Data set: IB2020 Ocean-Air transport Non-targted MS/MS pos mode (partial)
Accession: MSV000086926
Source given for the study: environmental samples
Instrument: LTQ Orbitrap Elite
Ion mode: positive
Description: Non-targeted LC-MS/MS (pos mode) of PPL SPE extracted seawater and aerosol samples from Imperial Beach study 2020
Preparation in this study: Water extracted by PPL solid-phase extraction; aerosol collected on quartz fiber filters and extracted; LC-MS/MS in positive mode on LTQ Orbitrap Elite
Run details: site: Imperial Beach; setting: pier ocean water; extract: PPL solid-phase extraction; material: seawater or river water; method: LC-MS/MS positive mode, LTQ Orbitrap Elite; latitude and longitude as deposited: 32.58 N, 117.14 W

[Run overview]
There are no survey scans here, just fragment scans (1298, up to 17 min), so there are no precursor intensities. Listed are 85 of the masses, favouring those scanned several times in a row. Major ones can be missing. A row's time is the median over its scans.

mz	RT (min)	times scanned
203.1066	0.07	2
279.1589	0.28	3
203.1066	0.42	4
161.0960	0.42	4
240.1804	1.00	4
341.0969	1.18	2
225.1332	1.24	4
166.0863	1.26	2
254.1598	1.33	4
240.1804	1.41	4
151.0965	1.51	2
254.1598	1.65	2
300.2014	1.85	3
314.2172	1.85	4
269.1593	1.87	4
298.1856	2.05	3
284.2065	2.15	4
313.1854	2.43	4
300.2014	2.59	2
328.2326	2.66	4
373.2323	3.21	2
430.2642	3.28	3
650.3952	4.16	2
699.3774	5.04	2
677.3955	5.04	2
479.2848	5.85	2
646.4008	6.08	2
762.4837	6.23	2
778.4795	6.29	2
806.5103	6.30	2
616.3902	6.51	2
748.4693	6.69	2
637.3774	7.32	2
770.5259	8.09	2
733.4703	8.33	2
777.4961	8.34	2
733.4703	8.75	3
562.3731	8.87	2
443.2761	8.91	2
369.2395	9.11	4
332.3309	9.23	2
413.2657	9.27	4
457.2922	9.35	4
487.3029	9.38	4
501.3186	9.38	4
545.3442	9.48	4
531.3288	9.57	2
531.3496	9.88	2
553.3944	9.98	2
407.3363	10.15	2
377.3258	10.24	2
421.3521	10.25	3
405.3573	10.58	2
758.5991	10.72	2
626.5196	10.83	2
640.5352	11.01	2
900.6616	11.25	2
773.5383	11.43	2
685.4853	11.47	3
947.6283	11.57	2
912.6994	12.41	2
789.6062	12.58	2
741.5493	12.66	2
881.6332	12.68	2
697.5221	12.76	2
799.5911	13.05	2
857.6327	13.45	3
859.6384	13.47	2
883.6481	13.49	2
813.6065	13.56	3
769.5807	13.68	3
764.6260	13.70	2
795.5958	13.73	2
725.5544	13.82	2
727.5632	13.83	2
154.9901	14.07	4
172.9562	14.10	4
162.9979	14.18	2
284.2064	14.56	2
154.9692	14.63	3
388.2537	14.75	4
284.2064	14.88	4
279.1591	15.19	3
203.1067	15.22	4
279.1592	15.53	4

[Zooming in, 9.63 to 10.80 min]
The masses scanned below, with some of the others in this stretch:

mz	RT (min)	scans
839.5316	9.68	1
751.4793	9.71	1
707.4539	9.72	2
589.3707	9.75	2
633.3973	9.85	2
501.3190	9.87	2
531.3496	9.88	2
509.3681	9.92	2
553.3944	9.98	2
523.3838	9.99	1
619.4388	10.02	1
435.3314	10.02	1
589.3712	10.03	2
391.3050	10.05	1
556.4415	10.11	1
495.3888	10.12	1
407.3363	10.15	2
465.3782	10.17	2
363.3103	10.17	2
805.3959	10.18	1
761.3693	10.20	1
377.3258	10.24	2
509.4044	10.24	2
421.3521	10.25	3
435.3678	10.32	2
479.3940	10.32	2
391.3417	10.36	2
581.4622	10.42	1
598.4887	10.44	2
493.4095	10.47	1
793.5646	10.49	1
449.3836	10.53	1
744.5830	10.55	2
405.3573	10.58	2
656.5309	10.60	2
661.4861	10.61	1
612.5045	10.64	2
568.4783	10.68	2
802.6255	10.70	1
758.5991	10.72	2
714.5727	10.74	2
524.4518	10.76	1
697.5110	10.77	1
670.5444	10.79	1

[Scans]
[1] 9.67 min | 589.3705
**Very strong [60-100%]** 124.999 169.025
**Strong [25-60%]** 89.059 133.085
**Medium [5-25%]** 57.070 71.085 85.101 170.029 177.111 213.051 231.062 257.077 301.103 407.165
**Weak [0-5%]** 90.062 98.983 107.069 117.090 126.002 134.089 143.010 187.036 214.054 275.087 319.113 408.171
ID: Likely formula C27H57O11P ([M+H]+, ion C27H58O11P+). Estimated probability 0.80. Likely class: Organic phosphoric acids and derivatives.
Structure candidates for C27H57O11P [M+H]+, most likely first: CCCCCCCCCCCCCOCCOCCOCCOCCOCCOCCOCCOP(=O)(O)O (in silico) (6%); CC(C)CCCCCCCCCCOCCOCCOCCOCCOCCOCCOCCOP(=O)(O)O (in silico) (4%); other (90%)
Assigned peaks: m/z 57.070 C4H9+; m/z 71.085 C5H11+; m/z 85.101 C6H13+; m/z 89.059 C4H9O2+; m/z 124.999 C2H6O4P+; m/z 169.025 C4H10O5P+; m/z 177.111 C8H17O4+; m/z 213.051 C6H14O6P+; m/z 231.062 C6H16O7P+; m/z 257.077 C8H18O7P+; m/z 275.087 C8H20O8P+; m/z 301.103 C10H22O8P+; m/z 407.165 C14H32O11P+

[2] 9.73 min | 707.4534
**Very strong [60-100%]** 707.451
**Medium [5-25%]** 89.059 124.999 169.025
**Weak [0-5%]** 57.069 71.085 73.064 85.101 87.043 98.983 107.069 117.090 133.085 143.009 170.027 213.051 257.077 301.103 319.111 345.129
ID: Best ion formula, uncertain: C34H68NaO13+. This ion alone may not settle the call. Estimated probability 0.64.
Assigned peaks: m/z 57.069 C4H9+; m/z 71.085 C5H11+; m/z 73.064 C4H9O+; m/z 85.101 C6H13+; m/z 89.059 C4H9O2+; m/z 117.090 C6H13O2+; m/z 707.451 precursor

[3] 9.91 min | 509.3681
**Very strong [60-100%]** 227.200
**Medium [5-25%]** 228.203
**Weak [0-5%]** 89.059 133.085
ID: Best ion formula, uncertain: C26H53O9+. Estimated probability 0.74.
Assigned peaks: m/z 89.059 C4H9O2+; m/z 227.200 C14H27O2+

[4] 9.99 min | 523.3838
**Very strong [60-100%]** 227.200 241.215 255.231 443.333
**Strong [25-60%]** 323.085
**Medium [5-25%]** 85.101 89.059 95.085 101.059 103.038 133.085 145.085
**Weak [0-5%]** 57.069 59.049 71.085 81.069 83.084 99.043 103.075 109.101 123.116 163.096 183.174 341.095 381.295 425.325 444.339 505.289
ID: Likely formula C27H54O9 ([M+H]+, ion C27H55O9+). Estimated probability 0.90.
Structure candidates for C27H54O9 [M+H]+, most likely first: CCCCCCCCCCCC(=O)OCCOCCOCCOCCOCCOCCOCCOC (27%); other (73%)
Assigned peaks: m/z 71.085 C5H11+; m/z 85.101 C6H13+; m/z 89.059 C4H9O2+; m/z 95.085 C7H11+; m/z 101.059 C5H9O2+; m/z 103.038 C4H7O3+; m/z 103.075 C5H11O2+; m/z 145.085 C7H13O3+; m/z 163.096 C7H15O4+; m/z 227.200 C14H27O2+; m/z 241.215 C15H29O2+; m/z 255.231 C16H31O2+; m/z 425.325 C25H45O5+

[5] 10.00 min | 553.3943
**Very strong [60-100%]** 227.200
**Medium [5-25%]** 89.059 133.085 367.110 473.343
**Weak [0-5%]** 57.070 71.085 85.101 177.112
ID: Likely formula C28H56O10 ([M+H]+, ion C28H57O10+). Estimated probability 0.95.
Structure candidates for C28H56O10 [M+H]+, most likely first: CCCCCCCCCCCC(=O)OCCOCCOCCOCCOCCOCCOCCOCCO (46%); other (54%)
Assigned peaks: m/z 71.085 C5H11+; m/z 85.101 C6H13+; m/z 89.059 C4H9O2+; m/z 227.200 C14H27O2+; m/z 473.343 C26H49O7+

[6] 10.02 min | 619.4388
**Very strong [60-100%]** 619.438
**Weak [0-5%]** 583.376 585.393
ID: The ion is C31H64NaO10+. This ion alone may not settle the call. Estimated probability 0.92.

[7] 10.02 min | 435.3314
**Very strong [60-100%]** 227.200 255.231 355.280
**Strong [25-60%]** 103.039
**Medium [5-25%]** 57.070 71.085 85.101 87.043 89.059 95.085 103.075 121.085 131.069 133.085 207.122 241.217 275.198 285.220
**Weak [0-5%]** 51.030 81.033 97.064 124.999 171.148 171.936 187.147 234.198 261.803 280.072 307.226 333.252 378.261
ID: Best ion formula, uncertain: C23H47O7+. Estimated probability 0.51.
Assigned peaks: m/z 57.070 C4H9+; m/z 71.085 C5H11+; m/z 85.101 C6H13+; m/z 87.043 C4H7O2+; m/z 89.059 C4H9O2+; m/z 95.085 C7H11+; m/z 103.039 C4H7O3+; m/z 103.075 C5H11O2+; m/z 121.085 C5H13O3+; m/z 131.069 C6H11O3+; m/z 207.122 C9H19O5+; m/z 227.200 C14H27O2+; m/z 255.231 C16H31O2+

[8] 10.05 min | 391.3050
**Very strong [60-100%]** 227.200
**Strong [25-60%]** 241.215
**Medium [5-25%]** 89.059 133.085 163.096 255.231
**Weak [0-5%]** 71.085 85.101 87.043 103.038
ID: Likely formula C21H42O6 ([M+H]+, ion C21H43O6+). Estimated probability 0.94.
Structure candidates for C21H42O6 [M+H]+, most likely first: 2-[2-[2-(2-methoxyethoxy)ethoxy]ethoxy]ethyl dodecanoate, CCCCCCCCCCCC(=O)OCCOCCOCCOCCOC (21%); other (79%)
Assigned peaks: m/z 103.038 C4H7O3+; m/z 163.096 C7H15O4+; m/z 227.200 C14H27O2+; m/z 241.215 C15H29O2+; m/z 255.231 C16H31O2+

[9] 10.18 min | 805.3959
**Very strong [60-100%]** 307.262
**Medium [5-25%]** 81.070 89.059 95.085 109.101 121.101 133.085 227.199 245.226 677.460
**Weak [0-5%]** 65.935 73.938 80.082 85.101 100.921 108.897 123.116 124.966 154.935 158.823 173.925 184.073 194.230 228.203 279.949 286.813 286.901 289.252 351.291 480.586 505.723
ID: Fragments with one fitting formula: 121.101 C9H13+, 109.101 C8H13+, 95.085 C7H11+, 89.059 C4H9O2+, 81.070 C6H9+.

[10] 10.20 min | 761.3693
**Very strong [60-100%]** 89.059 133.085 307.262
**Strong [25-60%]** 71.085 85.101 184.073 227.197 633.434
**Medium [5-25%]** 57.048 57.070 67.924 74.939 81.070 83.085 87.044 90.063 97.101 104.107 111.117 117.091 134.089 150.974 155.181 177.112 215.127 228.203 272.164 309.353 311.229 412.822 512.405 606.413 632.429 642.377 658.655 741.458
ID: Fragments with one fitting formula: 117.091 C6H13O2+, 111.117 C8H15+, 104.107 C5H14NO+, 97.101 C7H13+, 89.059 C4H9O2+, 87.044 C4H7O2+, 85.101 C6H13+, 83.085 C6H11+, 81.070 C6H9+, 71.085 C5H11+, 57.070 C4H9+.

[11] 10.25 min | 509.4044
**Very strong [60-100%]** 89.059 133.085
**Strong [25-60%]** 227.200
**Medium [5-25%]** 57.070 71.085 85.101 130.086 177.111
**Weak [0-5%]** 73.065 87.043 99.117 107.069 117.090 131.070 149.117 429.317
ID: The ion is C27H57O8+. Estimated probability 1.00. Likely class: Organooxygen compounds.
Assigned peaks: m/z 57.070 C4H9+; m/z 71.085 C5H11+; m/z 85.101 C6H13+; m/z 87.043 C4H7O2+; m/z 107.069 C4H11O3+; m/z 227.200 C14H27O2+

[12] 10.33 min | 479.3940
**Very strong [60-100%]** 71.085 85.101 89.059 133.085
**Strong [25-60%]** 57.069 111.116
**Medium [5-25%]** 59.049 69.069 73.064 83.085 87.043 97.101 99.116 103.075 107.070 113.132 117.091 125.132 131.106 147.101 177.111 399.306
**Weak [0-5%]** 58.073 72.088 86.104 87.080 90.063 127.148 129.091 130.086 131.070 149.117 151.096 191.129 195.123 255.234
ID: [M+H]+ of C26H54O7; a weak lead is 3,6,9,12,15,18-Hexaoxadotriacontan-1-ol, CCCCCCCCCCCCCCOCCOCCOCCOCCOCCOCCO or something close to it. Estimated probability 0.64.
Assigned peaks: m/z 57.069 C4H9+; m/z 59.049 C3H7O+; m/z 69.069 C5H9+; m/z 71.085 C5H11+; m/z 73.064 C4H9O+; m/z 83.085 C6H11+; m/z 85.101 C6H13+; m/z 87.043 C4H7O2+; m/z 87.080 C5H11O+; m/z 97.101 C7H13+; m/z 99.116 C7H15+; m/z 103.075 C5H11O2+; m/z 107.070 C4H11O3+; m/z 111.116 C8H15+; m/z 113.132 C8H17+; m/z 117.091 C6H13O2+; m/z 125.132 C9H17+; m/z 131.106 C7H15O2+; m/z 147.101 C7H15O3+

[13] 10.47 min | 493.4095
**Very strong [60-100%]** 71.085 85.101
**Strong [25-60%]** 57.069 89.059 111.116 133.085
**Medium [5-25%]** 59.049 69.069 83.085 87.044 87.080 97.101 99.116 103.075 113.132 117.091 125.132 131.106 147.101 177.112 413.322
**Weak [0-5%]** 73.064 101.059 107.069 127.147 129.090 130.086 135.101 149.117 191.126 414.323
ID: Best ion formula, uncertain: C27H57O7+. Estimated probability 0.70.
Assigned peaks: m/z 57.069 C4H9+; m/z 59.049 C3H7O+; m/z 69.069 C5H9+; m/z 71.085 C5H11+; m/z 83.085 C6H11+; m/z 85.101 C6H13+; m/z 87.044 C4H7O2+; m/z 87.080 C5H11O+; m/z 97.101 C7H13+; m/z 99.116 C7H15+; m/z 103.075 C5H11O2+; m/z 107.069 C4H11O3+; m/z 111.116 C8H15+; m/z 113.132 C8H17+; m/z 117.091 C6H13O2+; m/z 125.132 C9H17+; m/z 127.147 C9H19+; m/z 129.090 C7H13O2+; m/z 131.106 C7H15O2+; m/z 147.101 C7H15O3+; m/z 149.117 C7H17O3+; m/z 413.322 C24H45O5+

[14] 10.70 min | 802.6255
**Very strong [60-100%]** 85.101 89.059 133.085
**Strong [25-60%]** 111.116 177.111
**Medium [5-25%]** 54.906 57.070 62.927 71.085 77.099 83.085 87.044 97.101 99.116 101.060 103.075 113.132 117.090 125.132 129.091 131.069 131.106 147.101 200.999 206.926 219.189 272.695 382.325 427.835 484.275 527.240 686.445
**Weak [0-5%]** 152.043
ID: [M+NH4]+ of C41H84O13; a weak lead is CCCCCCCCCCCCCCCCCOCCOCCOCCOCCOCCOCCOCCOCCOCCOCCOCCOCCO or something close to it. Estimated probability 0.52. Likely class: Organooxygen compounds.
Assigned peaks: m/z 57.070 C4H9+; m/z 71.085 C5H11+; m/z 83.085 C6H11+; m/z 85.101 C6H13+; m/z 87.044 C4H7O2+; m/z 89.059 C4H9O2+; m/z 97.101 C7H13+; m/z 99.116 C7H15+; m/z 101.060 C5H9O2+; m/z 103.075 C5H11O2+; m/z 111.116 C8H15+; m/z 113.132 C8H17+; m/z 117.090 C6H13O2+; m/z 125.132 C9H17+; m/z 129.091 C7H13O2+; m/z 131.069 C6H11O3+; m/z 131.106 C7H15O2+; m/z 147.101 C7H15O3+; m/z 177.111 C8H17O4+

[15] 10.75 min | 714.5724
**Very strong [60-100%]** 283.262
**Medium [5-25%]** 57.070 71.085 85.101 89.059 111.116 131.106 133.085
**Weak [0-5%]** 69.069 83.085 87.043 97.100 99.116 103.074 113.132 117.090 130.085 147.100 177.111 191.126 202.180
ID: Likely formula C37H76O11 ([M+NH4]+, ion C37H80NO11+). Estimated probability 0.97. Likely class: Organooxygen compounds.
Assigned peaks: m/z 57.070 C4H9+; m/z 71.085 C5H11+; m/z 85.101 C6H13+; m/z 97.100 C7H13+; m/z 111.116 C8H15+; m/z 131.106 C7H15O2+; m/z 147.100 C7H15O3+; m/z 283.262 C18H35O2+

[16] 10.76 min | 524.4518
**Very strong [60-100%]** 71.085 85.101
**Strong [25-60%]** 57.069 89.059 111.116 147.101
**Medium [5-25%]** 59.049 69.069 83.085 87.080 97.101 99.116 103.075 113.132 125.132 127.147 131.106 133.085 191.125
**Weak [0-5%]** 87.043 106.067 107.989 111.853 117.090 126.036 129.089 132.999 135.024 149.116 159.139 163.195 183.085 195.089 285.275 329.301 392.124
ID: Likely formula C28H58O7 ([M+NH4]+, ion C28H62NO7+). Estimated probability 0.94. Likely class: Organooxygen compounds.
Structure candidates for C28H58O7 [M+NH4]+, most likely first: CCCCCCCCCCCCCOCC(C)OCC(C)OCC(C)OCCOCCOCCO (21%); other (79%)
Assigned peaks: m/z 57.069 C4H9+; m/z 59.049 C3H7O+; m/z 69.069 C5H9+; m/z 71.085 C5H11+; m/z 83.085 C6H11+; m/z 85.101 C6H13+; m/z 87.043 C4H7O2+; m/z 87.080 C5H11O+; m/z 97.101 C7H13+; m/z 99.116 C7H15+; m/z 103.075 C5H11O2+; m/z 111.116 C8H15+; m/z 113.132 C8H17+; m/z 117.090 C6H13O2+; m/z 125.132 C9H17+; m/z 127.147 C9H19+; m/z 131.106 C7H15O2+; m/z 147.101 C7H15O3+; m/z 149.116 C7H17O3+

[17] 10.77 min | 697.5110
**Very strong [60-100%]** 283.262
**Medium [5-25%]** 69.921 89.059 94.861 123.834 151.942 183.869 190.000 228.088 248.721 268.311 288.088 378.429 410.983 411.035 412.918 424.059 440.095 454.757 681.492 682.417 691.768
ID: Best ion formula, uncertain: C36H73O12+. This ion alone may not settle the call. Estimated probability 0.54.
Assigned peaks: m/z 89.059 C4H9O2+; m/z 283.262 C18H35O2+

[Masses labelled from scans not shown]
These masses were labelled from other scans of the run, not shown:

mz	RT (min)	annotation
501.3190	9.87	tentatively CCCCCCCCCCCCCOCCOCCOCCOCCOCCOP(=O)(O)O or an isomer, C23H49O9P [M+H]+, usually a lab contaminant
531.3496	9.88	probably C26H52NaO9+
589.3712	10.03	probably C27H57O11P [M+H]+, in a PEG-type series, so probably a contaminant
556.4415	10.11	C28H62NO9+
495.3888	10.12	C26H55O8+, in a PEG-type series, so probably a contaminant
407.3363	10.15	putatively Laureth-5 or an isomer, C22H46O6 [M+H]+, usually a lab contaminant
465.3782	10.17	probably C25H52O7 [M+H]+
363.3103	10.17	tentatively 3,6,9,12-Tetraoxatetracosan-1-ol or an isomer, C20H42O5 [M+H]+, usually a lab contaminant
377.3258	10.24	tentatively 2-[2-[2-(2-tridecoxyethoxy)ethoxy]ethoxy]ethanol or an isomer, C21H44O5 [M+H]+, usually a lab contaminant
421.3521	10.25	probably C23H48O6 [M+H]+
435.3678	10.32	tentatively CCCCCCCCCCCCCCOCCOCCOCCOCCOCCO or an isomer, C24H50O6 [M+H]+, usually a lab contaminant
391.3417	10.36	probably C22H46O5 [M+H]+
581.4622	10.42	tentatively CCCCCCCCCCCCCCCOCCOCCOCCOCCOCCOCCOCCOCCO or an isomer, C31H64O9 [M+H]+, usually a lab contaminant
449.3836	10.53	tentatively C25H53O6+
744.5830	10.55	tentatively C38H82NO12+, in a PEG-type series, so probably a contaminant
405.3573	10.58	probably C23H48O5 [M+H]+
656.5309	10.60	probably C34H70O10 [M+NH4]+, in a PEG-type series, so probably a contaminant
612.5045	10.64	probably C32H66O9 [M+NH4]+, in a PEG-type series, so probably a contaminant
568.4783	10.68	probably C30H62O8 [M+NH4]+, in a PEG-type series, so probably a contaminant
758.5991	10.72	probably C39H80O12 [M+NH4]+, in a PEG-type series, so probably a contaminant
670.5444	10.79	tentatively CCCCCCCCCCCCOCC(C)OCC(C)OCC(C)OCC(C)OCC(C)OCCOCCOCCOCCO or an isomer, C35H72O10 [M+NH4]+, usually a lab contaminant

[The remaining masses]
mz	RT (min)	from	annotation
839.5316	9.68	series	probably an ethoxylated polymer, one of a series with steps of C2H4O
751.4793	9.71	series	probably an ethoxylated polymer, one of a series with steps of C2H4O
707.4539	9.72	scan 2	tentatively C34H68NaO13+, in a PEG-type series, so probably a contaminant
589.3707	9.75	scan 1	probably C27H57O11P [M+H]+, in a PEG-type series, so probably a contaminant
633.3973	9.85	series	probably an ethoxylated polymer, one of a series with steps of C2H4O
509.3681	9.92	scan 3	tentatively C26H53O9+
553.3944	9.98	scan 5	probably C28H56O10 [M+H]+
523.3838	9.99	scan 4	probably C27H54O9 [M+H]+
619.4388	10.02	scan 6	probably C31H64NaO10+
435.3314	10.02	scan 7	tentatively C23H47O7+
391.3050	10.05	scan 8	probably C21H42O6 [M+H]+
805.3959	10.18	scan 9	unknown
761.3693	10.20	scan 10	unknown
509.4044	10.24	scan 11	C27H57O8+
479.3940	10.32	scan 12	tentatively 3,6,9,12,15,18-Hexaoxadotriacontan-1-ol or an isomer, C26H54O7 [M+H]+, usually a lab contaminant
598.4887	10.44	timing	probably [M+NH4]+ of the molecule that gives 581.4622 (tentatively CCCCCCCCCCCCCCCOCCOCCOCCOCCOCCOCCOCCOCCO or an isomer), usually a lab contaminant
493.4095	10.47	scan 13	tentatively C27H57O7+
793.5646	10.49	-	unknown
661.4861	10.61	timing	probably [M+Na]+ of the molecule that gives 656.5309 (C34H70O10), in a PEG-type series, so probably a contaminant
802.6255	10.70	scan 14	tentatively CCCCCCCCCCCCCCCCCOCCOCCOCCOCCOCCOCCOCCOCCOCCOCCOCCOCCO or an isomer, C41H84O13 [M+NH4]+, usually a lab contaminant
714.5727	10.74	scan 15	probably C37H76O11 [M+NH4]+, in a PEG-type series, so probably a contaminant
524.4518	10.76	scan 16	probably C28H58O7 [M+NH4]+, in a PEG-type series, so probably a contaminant
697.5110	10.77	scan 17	tentatively C36H73O12+

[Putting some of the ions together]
- At 10.42 min, 2 masses probably come from one molecule, tentatively CCCCCCCCCCCCCCCOCCOCCOCCOCCOCCOCCOCCOCCO or an isomer (C31H64O9), usually a lab contaminant: 581.4622 [M+H]+ and 598.4887 [M+NH4]+.
- At 10.60 min, 2 masses probably come from one molecule, C34H70O10, in a PEG-type series, so probably a contaminant: 656.5309 [M+NH4]+ and 661.4861 [M+Na]+.